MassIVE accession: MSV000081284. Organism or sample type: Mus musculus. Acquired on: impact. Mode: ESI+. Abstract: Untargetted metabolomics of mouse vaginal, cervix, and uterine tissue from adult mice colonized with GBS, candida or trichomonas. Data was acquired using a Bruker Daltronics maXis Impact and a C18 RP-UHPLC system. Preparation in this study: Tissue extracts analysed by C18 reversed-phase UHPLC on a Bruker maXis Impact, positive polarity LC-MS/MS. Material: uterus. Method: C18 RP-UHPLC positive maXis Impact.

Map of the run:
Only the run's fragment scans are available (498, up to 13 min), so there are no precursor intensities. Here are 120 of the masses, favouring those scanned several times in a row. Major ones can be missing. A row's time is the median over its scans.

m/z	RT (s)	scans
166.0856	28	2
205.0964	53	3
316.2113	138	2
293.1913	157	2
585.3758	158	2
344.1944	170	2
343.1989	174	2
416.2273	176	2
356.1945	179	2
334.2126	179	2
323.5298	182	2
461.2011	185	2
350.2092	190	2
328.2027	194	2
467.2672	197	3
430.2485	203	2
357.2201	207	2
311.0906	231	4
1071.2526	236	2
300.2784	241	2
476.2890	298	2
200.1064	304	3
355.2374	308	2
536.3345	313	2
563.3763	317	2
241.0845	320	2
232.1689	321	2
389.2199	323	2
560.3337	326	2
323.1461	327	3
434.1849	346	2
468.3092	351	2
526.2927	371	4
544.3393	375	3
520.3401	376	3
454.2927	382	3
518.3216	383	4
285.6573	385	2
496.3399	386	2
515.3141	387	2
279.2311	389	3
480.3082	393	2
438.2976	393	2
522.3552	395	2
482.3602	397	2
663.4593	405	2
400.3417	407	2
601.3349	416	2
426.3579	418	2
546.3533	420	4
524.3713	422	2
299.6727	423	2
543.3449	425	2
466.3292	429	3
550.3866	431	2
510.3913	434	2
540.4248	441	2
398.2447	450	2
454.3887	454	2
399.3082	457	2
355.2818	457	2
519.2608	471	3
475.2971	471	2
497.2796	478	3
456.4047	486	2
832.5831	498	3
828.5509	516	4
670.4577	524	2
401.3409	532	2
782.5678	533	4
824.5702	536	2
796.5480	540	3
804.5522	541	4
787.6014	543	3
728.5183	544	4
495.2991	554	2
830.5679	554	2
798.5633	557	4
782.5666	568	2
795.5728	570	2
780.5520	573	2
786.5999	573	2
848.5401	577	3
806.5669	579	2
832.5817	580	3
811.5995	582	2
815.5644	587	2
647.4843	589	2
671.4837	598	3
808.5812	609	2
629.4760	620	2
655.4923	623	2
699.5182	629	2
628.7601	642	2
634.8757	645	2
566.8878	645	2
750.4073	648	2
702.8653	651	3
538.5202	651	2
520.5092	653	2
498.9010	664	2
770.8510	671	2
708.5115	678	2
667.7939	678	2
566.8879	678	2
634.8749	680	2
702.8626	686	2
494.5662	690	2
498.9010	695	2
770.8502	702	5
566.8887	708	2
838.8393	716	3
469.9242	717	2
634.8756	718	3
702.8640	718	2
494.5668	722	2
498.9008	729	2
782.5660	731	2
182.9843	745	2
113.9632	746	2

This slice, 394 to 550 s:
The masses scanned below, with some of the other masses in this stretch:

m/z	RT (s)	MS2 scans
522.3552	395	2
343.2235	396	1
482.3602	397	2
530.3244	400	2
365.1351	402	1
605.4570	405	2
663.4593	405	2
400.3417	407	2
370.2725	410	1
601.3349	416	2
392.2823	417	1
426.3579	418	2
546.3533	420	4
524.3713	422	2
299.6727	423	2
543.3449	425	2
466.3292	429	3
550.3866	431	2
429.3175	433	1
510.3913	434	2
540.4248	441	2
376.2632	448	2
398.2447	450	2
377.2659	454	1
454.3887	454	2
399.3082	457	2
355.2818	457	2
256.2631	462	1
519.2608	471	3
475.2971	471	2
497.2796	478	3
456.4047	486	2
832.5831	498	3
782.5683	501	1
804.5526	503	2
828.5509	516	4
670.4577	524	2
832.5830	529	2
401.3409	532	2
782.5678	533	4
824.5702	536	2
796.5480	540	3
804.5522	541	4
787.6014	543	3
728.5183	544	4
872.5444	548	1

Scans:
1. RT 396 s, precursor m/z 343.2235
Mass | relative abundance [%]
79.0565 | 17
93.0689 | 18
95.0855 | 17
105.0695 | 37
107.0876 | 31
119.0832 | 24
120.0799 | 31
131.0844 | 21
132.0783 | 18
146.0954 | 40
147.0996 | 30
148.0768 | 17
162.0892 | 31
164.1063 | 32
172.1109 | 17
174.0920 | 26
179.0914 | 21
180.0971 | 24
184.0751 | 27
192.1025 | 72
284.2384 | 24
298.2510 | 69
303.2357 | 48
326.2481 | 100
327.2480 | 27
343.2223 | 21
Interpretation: Small ions: 120.0799 C8H10N+, 105.0695 C8H9+, 95.0855 C7H11+. Possible markers: 120.0799 (phenylalanine immonium).

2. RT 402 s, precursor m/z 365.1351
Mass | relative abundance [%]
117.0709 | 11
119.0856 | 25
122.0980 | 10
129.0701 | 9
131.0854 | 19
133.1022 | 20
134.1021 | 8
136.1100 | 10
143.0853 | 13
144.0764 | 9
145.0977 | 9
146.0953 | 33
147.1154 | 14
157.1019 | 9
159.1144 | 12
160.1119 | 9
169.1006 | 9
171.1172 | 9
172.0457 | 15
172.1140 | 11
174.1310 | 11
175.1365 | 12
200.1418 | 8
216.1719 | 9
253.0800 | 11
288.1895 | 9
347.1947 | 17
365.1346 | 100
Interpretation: Peaks explained: 147.1154 C11H15+, 131.0854 C10H11+, 119.0856 C9H11+. Ion formula probably C20H22NaO5+.

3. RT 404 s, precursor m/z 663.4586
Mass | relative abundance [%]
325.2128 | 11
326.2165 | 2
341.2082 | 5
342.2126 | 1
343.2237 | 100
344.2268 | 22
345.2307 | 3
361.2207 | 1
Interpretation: Tentatively Grindelic acid, CC1=CCC2C(C)(C)CCCC2(C)C12CCC(C)(CC(=O)O)O2 or a related isomer (C20H32O3, [2M+Na]+). This ion alone may not settle the call.

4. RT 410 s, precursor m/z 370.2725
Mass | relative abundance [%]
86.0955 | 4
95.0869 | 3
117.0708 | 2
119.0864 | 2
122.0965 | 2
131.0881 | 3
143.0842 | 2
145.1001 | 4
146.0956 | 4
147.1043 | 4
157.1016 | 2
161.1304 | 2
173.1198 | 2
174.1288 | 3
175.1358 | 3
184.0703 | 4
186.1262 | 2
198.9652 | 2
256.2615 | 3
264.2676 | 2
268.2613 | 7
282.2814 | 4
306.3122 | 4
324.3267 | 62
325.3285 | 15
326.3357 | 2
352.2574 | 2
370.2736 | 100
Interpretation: Ion formula probably C24H36NO2+. This scan alone may not settle the call.

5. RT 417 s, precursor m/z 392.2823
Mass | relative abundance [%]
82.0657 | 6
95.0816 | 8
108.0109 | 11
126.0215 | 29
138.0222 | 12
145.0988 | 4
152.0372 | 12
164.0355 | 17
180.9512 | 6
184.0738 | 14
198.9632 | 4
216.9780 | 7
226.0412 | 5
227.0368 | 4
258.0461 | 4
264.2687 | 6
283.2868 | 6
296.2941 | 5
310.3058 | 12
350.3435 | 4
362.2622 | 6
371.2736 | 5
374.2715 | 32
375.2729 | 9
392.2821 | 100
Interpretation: Mass differences fit H2O to 374.2715. Small ions: 82.0657 C5H8N+.

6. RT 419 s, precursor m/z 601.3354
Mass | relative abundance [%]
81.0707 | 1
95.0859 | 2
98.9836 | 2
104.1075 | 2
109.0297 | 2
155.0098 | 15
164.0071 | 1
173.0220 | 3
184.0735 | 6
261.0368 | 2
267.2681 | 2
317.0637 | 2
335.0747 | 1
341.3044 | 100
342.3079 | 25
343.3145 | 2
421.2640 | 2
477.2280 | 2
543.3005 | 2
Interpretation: Fragments: 341.3044 C21H41O3+, 155.0098 C3H8O5P+. Probably LPI 18:0, C27H53O12P, as [M+H]+.

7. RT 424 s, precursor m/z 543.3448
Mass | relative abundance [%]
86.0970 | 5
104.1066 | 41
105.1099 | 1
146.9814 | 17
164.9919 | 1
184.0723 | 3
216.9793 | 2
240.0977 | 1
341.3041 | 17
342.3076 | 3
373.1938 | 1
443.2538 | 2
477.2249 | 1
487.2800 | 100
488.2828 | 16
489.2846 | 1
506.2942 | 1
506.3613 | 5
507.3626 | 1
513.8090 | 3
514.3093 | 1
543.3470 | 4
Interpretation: Mass differences fit C4H8 to 487.2800. Small ions: 104.1066 C5H14NO+. Possible markers: 104.1066 (choline).

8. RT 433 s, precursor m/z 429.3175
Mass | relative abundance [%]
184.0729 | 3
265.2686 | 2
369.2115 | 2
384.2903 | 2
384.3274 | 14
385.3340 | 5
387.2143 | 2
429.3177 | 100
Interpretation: Ion formula probably C24H45O6+. This scan alone may not settle the call.

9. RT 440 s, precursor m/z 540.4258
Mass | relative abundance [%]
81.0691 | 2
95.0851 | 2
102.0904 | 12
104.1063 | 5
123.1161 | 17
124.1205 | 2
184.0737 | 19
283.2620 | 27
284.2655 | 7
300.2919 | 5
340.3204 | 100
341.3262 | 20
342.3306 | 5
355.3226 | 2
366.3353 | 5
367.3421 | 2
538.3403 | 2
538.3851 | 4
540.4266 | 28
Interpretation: Fragment formulas: 340.3204 C21H42NO2+, 283.2620 C18H35O2+. C31H58NO6+; most likely C31H57NO6 as [M+H]+. No structure assigned. Likely class: Fatty Acyls.
Candidates for C31H57NO6 [M+H]+, with the chance of each:
- 0.23 CCCCCCCCCCCCCCCC(=O)OCCN1C(C)(C)CC(OC(=O)CCC(=O)O)CC1(C)C (in silico)
- 0.77 something else

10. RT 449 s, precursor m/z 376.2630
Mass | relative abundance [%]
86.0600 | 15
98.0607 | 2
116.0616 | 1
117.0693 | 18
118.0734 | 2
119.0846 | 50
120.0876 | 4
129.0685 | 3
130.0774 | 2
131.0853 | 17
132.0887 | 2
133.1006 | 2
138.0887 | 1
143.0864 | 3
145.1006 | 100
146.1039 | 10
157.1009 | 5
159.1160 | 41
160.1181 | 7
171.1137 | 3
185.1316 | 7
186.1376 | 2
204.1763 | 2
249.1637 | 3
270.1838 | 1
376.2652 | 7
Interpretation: Assigned product ions: 159.1160 C12H15+, 145.1006 C11H13+, 119.0846 C9H11+. C26H34NO+; most likely C26H33NO as [M+H]+. No structure assigned.

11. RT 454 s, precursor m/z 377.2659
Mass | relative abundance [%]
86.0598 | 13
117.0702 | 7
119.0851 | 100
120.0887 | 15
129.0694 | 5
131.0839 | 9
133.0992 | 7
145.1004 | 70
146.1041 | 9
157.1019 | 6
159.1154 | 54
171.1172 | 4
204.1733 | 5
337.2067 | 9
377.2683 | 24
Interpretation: Tentatively the lipid MG 18:2 (C21H38O4, [M+Na]+). This ion alone may not settle the call.

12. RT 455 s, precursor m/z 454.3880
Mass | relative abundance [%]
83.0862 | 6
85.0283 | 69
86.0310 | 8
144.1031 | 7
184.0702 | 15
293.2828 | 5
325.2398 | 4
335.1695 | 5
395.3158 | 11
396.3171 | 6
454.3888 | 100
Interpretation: Assigned product ions: 395.3158 C24H43O4+, 85.0283 C4H5O2+. Tentatively the lipid CAR 20:1 (C27H52NO4, [M]+).

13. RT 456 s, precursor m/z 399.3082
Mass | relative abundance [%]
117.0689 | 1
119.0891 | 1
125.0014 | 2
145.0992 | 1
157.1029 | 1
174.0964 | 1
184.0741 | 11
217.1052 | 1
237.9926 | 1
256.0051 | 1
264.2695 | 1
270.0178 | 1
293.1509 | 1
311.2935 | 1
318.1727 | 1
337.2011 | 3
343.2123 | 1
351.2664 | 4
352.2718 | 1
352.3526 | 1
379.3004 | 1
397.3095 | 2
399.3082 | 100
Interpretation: Mass differences fit HF to 379.3004. Small ions: 117.0689 C9H9+.

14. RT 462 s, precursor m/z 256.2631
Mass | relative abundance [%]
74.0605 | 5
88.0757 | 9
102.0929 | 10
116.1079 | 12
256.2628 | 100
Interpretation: Ion formula C16H34NO+; adduct and structure open. This scan alone may not settle the call.

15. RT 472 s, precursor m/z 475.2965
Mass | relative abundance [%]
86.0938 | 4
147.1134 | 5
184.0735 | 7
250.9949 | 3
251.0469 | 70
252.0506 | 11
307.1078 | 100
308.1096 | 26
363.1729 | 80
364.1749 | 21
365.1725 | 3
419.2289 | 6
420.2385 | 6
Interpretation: Fragment formulas: 363.1729 C20H28O4P+, 307.1078 C16H20O4P+. C28H44O4P+; most likely C28H43O4P as [M+H]+. No structure assigned. Likely class: Organic phosphoric acids and derivatives.

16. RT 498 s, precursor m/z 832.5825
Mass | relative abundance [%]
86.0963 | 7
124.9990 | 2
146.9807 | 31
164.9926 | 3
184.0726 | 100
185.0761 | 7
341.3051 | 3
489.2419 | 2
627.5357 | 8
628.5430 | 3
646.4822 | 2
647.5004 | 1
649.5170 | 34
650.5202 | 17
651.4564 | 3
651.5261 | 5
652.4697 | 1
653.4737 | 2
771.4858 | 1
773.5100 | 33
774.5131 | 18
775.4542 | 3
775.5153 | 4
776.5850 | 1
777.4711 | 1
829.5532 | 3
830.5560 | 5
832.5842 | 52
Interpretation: Assigned product ions: 773.5100 C43H75NaO8P+, 146.9807 C2H5NaO4P+. Ion formula probably C46H84NNaO8P+. Likely class: Glycerophospholipids.

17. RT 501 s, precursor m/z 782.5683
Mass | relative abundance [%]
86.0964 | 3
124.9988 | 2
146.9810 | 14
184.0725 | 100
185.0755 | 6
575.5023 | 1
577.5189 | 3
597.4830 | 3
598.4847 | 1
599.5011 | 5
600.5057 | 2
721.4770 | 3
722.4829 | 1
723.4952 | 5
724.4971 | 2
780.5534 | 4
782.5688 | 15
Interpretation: Peaks explained: 723.4952 C41H72O8P+, 599.5011 C39H67O4+. Ion formula probably C44H81NO8P+. Likely class: Glycerophospholipids.

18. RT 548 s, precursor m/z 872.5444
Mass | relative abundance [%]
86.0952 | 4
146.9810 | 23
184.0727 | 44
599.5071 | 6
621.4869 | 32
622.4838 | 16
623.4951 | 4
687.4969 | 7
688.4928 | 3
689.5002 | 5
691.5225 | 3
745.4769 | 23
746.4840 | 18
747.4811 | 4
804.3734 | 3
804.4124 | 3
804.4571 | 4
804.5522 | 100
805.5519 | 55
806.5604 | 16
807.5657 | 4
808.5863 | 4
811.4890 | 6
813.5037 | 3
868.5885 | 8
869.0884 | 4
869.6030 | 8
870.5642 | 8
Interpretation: Ion formula probably C47H80NNaO10P+. This ion alone may not settle the call.

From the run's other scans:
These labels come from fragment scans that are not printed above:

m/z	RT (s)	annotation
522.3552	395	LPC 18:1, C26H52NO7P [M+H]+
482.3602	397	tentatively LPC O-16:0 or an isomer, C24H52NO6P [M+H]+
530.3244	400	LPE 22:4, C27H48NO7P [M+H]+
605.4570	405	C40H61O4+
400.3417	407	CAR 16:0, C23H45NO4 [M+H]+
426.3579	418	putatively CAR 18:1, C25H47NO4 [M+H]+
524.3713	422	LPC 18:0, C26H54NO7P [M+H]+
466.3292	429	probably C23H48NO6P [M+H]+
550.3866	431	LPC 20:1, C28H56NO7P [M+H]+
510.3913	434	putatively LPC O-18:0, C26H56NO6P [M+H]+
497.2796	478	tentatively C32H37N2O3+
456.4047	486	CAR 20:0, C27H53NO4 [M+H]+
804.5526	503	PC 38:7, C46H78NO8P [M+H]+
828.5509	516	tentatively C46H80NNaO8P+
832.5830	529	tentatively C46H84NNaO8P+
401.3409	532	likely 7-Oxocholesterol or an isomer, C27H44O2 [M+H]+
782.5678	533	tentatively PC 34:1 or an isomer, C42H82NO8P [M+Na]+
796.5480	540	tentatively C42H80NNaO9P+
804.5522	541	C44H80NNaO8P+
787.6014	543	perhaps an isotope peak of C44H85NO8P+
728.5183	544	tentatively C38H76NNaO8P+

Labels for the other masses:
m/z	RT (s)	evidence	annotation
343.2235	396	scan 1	no label
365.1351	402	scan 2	tentatively C20H22NaO5+
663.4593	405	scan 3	tentatively Grindelic acid or an isomer, C20H32O3 [2M+Na]+
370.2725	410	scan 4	tentatively C24H36NO2+
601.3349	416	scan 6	likely LPI 18:0, C27H53O12P [M+H]+
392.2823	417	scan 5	no label
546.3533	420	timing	probably [M+Na]+ of the molecule that gives 524.3713 (LPC 18:0)
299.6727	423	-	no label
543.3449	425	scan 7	no label
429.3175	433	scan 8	tentatively C24H45O6+
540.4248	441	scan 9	probably C31H57NO6 [M+H]+
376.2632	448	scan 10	probably C26H33NO [M+H]+
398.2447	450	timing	probably [M+Na]+ of the molecule that gives 376.2632 (C26H33NO)
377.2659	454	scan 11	tentatively MG 18:2, C21H38O4 [M+Na]+
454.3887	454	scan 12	tentatively CAR 20:1, C27H52NO4 [M]+
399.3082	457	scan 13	no label
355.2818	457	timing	probably [M+H]+ of the molecule that gives 377.2659 (tentatively MG 18:2)
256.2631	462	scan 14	probably C16H34NO+
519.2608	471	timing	probably [M+2Na-H]+ of the molecule that gives 475.2971 (C28H43O4P)
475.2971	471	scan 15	probably C28H43O4P [M+H]+
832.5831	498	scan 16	tentatively C46H84NNaO8P+
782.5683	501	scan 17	tentatively C44H81NO8P+
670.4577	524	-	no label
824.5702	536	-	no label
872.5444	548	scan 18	tentatively C47H80NNaO10P+

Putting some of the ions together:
- At 422 s, 2 masses probably come from one molecule, LPC 18:0 (C26H54NO7P): 524.3713 [M+H]+ and 546.3533 [M+Na]+.
- At 448 s, 2 masses probably come from one molecule, C26H33NO: 376.2632 [M+H]+ and 398.2447 [M+Na]+.
- At 454 s, 2 masses probably come from one molecule, tentatively MG 18:2 (C21H38O4): 377.2659 [M+Na]+ and 355.2818 [M+H]+.
- At 471 s, 2 masses probably come from one molecule, C28H43O4P: 475.2971 [M+H]+ and 519.2608 [M+2Na-H]+.